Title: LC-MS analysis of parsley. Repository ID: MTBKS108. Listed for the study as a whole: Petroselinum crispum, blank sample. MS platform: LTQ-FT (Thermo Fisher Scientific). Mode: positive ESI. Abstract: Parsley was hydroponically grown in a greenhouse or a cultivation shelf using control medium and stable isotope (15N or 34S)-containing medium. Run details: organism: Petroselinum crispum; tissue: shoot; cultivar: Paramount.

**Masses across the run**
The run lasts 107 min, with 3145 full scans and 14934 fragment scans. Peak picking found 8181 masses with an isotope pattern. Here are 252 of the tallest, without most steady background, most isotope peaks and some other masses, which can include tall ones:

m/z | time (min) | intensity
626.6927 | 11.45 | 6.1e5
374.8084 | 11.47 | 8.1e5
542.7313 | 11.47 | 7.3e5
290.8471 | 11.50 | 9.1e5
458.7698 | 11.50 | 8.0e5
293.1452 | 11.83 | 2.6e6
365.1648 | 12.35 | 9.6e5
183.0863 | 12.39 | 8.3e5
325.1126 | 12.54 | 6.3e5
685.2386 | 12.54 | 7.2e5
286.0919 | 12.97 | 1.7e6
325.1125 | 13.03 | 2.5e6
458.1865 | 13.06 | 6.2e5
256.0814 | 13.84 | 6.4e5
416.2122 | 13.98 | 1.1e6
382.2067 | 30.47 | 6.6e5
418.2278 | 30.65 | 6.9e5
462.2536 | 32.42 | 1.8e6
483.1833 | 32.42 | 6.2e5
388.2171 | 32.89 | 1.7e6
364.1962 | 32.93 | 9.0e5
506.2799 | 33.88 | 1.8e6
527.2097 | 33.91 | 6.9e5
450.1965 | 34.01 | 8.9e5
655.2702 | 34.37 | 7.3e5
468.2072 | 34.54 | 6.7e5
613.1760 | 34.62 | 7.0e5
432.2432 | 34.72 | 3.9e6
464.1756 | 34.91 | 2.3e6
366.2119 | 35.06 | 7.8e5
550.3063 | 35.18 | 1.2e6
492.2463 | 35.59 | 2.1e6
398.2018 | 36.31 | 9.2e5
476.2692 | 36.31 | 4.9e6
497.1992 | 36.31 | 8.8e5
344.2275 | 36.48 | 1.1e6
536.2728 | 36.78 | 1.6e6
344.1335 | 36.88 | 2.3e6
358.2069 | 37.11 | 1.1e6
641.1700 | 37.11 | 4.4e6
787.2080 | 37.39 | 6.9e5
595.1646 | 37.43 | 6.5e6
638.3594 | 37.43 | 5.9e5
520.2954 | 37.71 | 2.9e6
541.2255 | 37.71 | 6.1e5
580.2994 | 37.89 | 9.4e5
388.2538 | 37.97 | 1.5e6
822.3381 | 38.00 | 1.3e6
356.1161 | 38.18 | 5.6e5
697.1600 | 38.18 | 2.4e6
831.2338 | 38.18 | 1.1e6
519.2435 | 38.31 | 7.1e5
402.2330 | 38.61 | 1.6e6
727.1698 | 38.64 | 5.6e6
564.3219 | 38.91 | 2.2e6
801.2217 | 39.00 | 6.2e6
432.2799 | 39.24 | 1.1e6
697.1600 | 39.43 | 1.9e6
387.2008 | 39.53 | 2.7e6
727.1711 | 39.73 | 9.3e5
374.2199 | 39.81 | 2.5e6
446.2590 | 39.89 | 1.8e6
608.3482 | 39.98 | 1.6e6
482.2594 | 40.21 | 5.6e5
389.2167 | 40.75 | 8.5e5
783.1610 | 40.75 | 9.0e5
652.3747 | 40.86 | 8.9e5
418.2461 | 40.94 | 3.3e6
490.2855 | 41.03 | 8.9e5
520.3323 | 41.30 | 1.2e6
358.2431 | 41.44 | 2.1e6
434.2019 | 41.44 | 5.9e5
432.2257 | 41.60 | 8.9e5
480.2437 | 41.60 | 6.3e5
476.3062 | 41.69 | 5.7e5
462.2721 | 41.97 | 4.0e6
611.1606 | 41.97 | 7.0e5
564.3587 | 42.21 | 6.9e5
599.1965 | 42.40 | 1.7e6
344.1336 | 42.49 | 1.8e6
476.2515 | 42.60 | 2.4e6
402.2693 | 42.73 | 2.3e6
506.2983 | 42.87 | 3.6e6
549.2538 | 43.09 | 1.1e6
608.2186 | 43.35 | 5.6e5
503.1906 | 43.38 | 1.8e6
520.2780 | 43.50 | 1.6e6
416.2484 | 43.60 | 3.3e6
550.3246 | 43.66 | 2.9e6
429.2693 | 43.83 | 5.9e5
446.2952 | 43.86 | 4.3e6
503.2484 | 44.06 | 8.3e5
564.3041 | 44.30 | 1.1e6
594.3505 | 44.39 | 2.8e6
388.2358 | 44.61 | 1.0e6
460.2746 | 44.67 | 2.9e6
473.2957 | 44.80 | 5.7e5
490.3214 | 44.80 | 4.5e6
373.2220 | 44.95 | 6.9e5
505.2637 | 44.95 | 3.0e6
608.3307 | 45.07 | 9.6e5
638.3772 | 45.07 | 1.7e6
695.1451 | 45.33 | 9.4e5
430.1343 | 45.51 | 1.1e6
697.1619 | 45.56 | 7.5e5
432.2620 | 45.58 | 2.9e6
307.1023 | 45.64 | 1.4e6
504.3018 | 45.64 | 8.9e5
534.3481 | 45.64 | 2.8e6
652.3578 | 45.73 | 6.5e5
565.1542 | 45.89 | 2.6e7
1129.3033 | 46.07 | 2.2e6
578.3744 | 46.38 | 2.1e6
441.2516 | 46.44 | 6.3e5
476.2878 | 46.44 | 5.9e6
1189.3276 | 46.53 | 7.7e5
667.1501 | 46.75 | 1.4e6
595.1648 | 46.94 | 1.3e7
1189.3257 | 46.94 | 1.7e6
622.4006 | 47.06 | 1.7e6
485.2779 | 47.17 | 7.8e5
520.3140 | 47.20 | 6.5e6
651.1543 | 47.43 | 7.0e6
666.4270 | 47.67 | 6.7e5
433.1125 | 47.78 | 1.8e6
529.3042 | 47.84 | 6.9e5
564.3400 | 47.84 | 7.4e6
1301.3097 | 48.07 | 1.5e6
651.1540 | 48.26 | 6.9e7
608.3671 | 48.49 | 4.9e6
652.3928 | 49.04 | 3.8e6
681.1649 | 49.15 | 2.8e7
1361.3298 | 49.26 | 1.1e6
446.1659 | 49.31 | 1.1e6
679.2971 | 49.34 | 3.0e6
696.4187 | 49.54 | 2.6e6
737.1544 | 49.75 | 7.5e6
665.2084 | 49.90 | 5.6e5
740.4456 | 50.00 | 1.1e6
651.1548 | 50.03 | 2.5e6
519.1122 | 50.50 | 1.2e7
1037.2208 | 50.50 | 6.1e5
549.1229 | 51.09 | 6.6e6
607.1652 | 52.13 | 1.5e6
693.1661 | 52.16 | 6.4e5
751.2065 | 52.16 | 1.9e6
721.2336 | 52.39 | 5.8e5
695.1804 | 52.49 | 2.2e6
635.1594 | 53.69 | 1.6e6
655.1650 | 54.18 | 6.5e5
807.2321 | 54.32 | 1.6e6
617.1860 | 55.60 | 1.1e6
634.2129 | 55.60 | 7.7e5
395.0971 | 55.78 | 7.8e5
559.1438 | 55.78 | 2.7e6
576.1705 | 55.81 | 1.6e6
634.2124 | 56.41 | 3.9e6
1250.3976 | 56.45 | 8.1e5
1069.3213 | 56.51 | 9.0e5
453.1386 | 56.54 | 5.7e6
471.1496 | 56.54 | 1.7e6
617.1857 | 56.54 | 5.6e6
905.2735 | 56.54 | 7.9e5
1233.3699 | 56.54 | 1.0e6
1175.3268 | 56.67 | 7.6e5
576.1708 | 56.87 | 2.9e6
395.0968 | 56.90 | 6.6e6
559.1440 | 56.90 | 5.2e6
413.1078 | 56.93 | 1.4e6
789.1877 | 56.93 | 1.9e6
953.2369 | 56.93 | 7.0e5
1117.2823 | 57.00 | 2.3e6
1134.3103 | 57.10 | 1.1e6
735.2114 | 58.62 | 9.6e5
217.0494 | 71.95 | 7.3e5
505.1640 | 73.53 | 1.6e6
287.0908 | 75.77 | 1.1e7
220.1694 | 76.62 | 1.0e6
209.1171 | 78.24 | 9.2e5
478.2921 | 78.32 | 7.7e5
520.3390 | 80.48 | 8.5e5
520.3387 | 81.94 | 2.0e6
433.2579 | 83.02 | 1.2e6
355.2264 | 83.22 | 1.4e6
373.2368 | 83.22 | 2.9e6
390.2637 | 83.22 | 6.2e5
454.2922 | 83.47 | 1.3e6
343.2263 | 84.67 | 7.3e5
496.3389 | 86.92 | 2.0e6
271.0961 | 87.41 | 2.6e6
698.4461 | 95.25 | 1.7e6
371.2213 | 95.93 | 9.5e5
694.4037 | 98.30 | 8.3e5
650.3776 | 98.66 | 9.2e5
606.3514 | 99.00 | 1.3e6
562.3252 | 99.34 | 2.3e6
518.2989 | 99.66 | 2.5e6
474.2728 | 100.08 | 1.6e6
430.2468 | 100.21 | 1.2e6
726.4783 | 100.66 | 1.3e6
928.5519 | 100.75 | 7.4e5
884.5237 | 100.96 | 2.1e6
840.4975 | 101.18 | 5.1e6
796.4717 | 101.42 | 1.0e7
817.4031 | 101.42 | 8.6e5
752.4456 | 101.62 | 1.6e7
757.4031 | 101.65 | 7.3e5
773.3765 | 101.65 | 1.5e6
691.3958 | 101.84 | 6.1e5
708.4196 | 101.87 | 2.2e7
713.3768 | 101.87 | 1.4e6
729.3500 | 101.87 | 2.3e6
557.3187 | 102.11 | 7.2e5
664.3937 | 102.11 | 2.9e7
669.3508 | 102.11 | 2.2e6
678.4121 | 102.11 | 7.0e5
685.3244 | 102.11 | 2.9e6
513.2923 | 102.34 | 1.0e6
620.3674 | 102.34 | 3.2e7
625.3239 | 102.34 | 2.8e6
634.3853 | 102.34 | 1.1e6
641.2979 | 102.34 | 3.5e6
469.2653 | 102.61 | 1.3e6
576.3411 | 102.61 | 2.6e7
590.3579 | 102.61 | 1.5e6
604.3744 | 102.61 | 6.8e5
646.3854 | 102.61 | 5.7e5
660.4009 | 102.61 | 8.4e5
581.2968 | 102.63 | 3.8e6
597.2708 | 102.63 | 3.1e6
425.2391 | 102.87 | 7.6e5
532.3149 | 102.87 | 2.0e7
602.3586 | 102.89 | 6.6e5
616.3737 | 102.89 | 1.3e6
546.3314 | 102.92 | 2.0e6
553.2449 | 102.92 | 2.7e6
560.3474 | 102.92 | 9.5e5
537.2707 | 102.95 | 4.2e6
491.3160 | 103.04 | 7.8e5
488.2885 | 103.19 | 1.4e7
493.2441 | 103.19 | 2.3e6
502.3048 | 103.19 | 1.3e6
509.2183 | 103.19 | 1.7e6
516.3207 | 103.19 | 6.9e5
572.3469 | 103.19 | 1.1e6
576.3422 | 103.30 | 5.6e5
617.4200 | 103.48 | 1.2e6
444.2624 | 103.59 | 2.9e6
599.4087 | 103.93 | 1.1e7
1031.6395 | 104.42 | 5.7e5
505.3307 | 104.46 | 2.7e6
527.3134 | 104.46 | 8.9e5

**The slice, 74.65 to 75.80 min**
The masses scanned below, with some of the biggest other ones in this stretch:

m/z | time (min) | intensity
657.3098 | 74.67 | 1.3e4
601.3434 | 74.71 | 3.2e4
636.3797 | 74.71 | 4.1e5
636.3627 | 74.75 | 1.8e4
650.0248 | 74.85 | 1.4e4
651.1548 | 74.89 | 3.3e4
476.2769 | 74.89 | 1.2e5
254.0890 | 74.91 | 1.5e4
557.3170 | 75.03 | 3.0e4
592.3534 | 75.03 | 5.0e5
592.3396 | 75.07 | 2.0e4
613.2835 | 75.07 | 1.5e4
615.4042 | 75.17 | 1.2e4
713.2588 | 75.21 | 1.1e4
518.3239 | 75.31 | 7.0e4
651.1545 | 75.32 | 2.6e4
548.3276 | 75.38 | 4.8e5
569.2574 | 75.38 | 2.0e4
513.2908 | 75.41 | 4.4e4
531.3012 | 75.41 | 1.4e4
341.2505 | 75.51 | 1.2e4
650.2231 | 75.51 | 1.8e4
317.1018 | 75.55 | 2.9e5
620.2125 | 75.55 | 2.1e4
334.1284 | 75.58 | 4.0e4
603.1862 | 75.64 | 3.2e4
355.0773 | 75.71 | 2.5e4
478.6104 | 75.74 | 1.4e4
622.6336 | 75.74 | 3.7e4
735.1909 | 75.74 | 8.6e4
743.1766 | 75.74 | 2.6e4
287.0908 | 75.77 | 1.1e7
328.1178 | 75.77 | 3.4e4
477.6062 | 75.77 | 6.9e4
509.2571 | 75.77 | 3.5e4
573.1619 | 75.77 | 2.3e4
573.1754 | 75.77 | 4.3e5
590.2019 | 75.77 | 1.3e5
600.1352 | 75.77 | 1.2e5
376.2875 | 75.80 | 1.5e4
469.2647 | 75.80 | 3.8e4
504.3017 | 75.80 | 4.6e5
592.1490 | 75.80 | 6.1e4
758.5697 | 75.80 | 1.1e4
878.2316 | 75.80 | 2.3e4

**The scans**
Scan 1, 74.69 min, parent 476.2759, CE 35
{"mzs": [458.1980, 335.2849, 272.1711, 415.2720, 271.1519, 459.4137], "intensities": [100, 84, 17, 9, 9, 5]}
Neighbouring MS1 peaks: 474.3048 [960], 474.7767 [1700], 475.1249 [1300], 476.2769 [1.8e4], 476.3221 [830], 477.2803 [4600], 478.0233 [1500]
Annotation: Ion formula C23H43NO7P+; adduct and structure open. This scan alone may not settle the call.

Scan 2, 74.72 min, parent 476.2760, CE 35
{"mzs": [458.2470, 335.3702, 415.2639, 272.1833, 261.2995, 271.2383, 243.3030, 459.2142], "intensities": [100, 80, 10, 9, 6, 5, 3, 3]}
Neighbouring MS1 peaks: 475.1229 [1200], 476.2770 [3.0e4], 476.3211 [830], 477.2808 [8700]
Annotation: Ion formula C23H43NO7P+; adduct and structure open. This scan alone may not settle the call.

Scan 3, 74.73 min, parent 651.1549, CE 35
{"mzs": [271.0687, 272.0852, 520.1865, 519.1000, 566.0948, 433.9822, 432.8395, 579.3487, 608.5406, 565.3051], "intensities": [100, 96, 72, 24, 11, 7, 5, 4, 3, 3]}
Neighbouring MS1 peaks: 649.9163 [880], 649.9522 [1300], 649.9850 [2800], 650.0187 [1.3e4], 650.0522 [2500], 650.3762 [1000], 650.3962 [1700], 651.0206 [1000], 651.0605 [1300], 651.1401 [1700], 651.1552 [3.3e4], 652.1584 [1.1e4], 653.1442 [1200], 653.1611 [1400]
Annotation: Ion formula C29H31O17+; adduct and structure open. This scan alone may not settle the call. Some main peaks are unassigned, so the spectrum may be mixed.

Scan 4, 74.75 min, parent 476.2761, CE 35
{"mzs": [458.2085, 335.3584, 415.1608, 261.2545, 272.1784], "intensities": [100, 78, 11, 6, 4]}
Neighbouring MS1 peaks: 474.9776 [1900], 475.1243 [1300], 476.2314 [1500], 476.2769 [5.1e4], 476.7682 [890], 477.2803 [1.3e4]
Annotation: Ion formula C23H43NO7P+; adduct and structure open. This scan alone may not settle the call. Some main peaks are unassigned, so the spectrum may be mixed.

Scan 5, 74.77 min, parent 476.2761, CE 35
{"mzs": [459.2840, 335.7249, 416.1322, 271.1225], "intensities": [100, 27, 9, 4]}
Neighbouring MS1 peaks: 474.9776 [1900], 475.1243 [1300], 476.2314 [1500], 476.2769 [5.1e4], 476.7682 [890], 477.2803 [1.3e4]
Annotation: Ion formula C23H43NO7P+; adduct and structure open. This scan alone may not settle the call. Some main peaks are unassigned, so the spectrum may be mixed.

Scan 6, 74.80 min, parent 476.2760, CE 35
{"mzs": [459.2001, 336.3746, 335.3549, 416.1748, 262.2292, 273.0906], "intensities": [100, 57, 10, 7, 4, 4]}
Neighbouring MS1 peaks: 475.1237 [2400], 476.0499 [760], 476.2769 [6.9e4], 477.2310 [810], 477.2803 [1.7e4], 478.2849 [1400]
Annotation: Ion formula C23H43NO7P+; adduct and structure open. This scan alone may not settle the call. Some main peaks are unassigned, so the spectrum may be mixed.

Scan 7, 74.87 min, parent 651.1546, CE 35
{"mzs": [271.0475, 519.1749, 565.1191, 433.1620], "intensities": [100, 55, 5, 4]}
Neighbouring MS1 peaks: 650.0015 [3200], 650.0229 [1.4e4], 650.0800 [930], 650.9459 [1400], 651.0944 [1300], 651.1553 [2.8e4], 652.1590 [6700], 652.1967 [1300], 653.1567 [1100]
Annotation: Ion formula C29H31O17+; adduct and structure open. This scan alone may not settle the call.

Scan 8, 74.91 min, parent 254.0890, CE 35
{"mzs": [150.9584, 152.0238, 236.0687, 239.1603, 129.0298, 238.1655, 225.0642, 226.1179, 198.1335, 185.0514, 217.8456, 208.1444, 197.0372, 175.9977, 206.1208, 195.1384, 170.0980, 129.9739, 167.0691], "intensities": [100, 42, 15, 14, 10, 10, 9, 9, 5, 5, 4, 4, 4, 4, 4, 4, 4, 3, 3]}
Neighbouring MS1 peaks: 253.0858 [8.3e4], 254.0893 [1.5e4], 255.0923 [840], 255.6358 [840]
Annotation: Tentative composition C16H13O3+. The selected precursor is its M+1 isotope peak.

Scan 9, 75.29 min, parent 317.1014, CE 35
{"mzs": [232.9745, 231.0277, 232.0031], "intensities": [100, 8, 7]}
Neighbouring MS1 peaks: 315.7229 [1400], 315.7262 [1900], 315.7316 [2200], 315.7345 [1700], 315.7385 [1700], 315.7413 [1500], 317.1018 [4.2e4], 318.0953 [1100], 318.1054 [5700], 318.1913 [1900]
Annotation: Ion formula C17H17O6+; adduct and structure open. This scan alone may not settle the call. Some main peaks are unassigned, so the spectrum may be mixed.

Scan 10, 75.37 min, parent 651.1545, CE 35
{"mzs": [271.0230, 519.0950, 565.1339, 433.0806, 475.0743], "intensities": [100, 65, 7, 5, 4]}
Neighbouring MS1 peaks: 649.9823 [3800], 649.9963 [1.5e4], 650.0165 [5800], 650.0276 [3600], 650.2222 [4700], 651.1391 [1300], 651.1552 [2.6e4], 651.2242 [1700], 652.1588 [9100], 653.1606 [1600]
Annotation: Ion formula C29H31O17+; adduct and structure open. This scan alone may not settle the call. (p = 0.98)

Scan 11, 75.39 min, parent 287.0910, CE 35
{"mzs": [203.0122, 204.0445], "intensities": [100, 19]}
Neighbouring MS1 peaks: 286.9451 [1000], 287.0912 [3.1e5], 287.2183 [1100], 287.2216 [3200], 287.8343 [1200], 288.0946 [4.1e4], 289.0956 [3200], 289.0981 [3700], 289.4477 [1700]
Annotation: [M+H]+ of C16H14O5, probably Oxypeucedanin, CC1(C)OC1COc1c2ccoc2cc2oc(=O)ccc12. (p = 0.80). Likely class: Coumarins and derivatives. This scan alone may not settle the call.
Candidates for C16H14O5 [M+H]+, with the chance of each:
- Oxypeucedanin, CC1(C)OC1COc1c2ccoc2cc2oc(=O)ccc12: 0.80
- Pabulenol, C=C(C)C(O)COc1c2ccoc2cc2oc(=O)ccc12: 0.03
- not listed: 0.17

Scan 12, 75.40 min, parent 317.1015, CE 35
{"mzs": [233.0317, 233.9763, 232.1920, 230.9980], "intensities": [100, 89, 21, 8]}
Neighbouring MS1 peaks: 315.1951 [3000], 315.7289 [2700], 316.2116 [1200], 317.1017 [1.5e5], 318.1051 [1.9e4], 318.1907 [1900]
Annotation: Ion formula C17H17O6+; adduct and structure open. This scan alone may not settle the call. Some main peaks are unassigned, so the spectrum may be mixed.

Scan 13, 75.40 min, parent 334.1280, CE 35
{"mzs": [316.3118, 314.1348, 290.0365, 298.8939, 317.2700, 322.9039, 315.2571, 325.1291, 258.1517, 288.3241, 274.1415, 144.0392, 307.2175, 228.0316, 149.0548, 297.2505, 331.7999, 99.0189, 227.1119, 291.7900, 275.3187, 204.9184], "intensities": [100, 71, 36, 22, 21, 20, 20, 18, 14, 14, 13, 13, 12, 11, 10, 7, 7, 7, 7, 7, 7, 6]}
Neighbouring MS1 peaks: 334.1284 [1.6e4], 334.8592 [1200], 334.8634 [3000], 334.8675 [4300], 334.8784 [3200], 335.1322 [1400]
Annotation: Tentative composition C17H20NO6+. Another ion of the same compound would help confirm this. Some main peaks are unassigned, so the spectrum may be mixed.

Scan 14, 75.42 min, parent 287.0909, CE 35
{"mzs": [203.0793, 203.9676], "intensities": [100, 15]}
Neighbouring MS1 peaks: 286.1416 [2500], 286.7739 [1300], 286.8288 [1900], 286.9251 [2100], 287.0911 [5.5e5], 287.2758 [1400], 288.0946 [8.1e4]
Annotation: Ion formula C16H15O5+; adduct and structure open. This scan alone may not settle the call. Some main peaks are unassigned, so the spectrum may be mixed.

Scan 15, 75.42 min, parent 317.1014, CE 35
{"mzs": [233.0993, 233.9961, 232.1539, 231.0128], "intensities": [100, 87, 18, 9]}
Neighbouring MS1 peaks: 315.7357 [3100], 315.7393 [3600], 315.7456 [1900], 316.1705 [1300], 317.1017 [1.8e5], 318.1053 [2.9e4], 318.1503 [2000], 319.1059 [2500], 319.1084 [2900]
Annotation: Ion formula C17H17O6+; adduct and structure open. This scan alone may not settle the call. Some main peaks are unassigned, so the spectrum may be mixed.

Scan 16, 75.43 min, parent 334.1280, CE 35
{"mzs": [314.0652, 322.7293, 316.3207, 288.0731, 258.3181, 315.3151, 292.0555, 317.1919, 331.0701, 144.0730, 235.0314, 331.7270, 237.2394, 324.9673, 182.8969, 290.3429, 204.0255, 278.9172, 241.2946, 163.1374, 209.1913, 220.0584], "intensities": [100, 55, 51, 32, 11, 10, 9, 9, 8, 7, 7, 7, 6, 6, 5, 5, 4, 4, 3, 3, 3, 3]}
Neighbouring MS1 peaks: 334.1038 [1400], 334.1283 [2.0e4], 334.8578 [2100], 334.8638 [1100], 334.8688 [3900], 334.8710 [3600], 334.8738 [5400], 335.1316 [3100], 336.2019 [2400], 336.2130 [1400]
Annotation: Ion formula C17H20NO6+; adduct and structure open. Another ion of the same compound would help confirm this. Some main peaks are unassigned, so the spectrum may be mixed.

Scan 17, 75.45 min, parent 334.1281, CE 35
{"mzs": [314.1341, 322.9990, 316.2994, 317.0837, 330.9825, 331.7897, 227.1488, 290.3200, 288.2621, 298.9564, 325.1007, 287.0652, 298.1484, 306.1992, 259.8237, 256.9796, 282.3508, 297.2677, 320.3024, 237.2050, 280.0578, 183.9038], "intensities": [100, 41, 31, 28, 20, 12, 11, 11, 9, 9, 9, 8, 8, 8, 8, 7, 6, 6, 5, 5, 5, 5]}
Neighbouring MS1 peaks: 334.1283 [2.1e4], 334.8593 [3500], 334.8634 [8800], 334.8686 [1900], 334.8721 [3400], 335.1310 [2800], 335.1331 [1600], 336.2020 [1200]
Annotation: Tentative composition C17H20NO6+. Another ion of the same compound would help confirm this. Some main peaks are unassigned, so the spectrum may be mixed.

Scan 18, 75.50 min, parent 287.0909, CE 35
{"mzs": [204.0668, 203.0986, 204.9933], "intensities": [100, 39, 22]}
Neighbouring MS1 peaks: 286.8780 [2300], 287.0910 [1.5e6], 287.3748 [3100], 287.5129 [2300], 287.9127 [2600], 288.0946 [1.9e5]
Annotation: Ion formula C16H15O5+; adduct and structure open. This scan alone may not settle the call. Some main peaks are unassigned, so the spectrum may be mixed.

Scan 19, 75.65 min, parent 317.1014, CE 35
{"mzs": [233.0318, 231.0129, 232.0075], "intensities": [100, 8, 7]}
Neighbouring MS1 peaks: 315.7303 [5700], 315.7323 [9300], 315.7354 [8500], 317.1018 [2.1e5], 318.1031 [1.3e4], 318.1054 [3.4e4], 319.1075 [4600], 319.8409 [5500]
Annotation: Tentative composition C17H17O6+. This scan alone may not settle the call. Some main peaks are unassigned, so the spectrum may be mixed.

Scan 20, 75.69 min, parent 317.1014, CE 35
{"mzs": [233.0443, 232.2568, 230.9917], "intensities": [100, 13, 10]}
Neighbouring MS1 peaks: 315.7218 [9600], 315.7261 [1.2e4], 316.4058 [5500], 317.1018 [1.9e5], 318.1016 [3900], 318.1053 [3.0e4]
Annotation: Tentative composition C17H17O6+. (p = 0.89).
Candidates for C17H16O6 [M+H]+, with the chance of each:
- Byakangelicol, COc1c2ccoc2c(OCC2OC2(C)C)c2oc(=O)ccc12: 0.26
- not listed: 0.74

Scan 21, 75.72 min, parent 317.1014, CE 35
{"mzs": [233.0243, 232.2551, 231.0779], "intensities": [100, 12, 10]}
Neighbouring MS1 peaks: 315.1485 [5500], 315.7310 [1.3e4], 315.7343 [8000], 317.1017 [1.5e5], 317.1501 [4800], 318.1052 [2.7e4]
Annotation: Tentative composition C17H17O6+. This scan alone may not settle the call. (p = 0.88).
Candidates for C17H16O6 [M+H]+, with the chance of each:
- Byakangelicol, COc1c2ccoc2c(OCC2OC2(C)C)c2oc(=O)ccc12: 0.21
- not listed: 0.79

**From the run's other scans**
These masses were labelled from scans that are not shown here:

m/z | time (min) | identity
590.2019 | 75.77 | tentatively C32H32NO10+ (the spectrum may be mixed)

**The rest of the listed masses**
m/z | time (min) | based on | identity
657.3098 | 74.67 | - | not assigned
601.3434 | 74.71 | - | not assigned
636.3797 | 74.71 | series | likely a PEG-type polymer or detergent, one of a series with steps of C2H4O
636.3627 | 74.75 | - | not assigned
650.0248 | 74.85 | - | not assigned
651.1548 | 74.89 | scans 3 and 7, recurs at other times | probably C29H31O17+ (the spectrum may be mixed) (perhaps background, or a peak's tail)
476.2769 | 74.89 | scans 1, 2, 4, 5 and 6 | probably C23H43NO7P+
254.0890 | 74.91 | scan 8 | perhaps an isotope peak of C16H13O3+
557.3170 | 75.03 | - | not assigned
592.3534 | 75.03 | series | likely a PEG-type polymer or detergent, one of a series with steps of C2H4O
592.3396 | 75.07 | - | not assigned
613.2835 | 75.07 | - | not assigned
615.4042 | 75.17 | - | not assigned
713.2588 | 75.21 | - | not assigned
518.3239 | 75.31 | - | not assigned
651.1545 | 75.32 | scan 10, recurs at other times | probably C29H31O17+ (perhaps background, or a peak's tail)
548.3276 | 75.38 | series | likely a PEG-type polymer or detergent, one of a series with steps of C2H4O
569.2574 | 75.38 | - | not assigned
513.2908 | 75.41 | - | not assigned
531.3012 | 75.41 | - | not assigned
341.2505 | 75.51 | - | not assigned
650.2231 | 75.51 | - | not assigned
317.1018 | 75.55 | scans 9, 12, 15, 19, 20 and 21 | probably C17H17O6+ (the spectrum may be mixed)
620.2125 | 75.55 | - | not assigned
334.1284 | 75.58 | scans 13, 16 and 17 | tentatively C17H20NO6+ (the spectrum may be mixed)
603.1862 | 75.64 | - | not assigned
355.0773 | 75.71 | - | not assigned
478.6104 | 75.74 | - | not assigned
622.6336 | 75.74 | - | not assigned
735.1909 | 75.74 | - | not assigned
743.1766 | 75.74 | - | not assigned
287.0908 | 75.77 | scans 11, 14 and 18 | likely Oxypeucedanin, C16H14O5 [M+H]+
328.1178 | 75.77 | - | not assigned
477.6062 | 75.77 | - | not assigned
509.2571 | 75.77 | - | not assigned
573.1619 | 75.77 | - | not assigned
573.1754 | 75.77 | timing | probably [2M+H]+ of the molecule that gives 287.0908 (likely Oxypeucedanin)
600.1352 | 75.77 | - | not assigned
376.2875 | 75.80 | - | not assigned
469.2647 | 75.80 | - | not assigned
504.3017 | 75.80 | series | likely a PEG-type polymer or detergent, one of a series with steps of C2H4O
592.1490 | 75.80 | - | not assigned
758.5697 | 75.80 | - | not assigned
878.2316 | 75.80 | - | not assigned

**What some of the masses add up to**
- At 75.77 min, 2 masses probably come from one molecule, likely Oxypeucedanin (C16H14O5): 287.0908 [M+H]+ and 573.1754 [2M+H]+.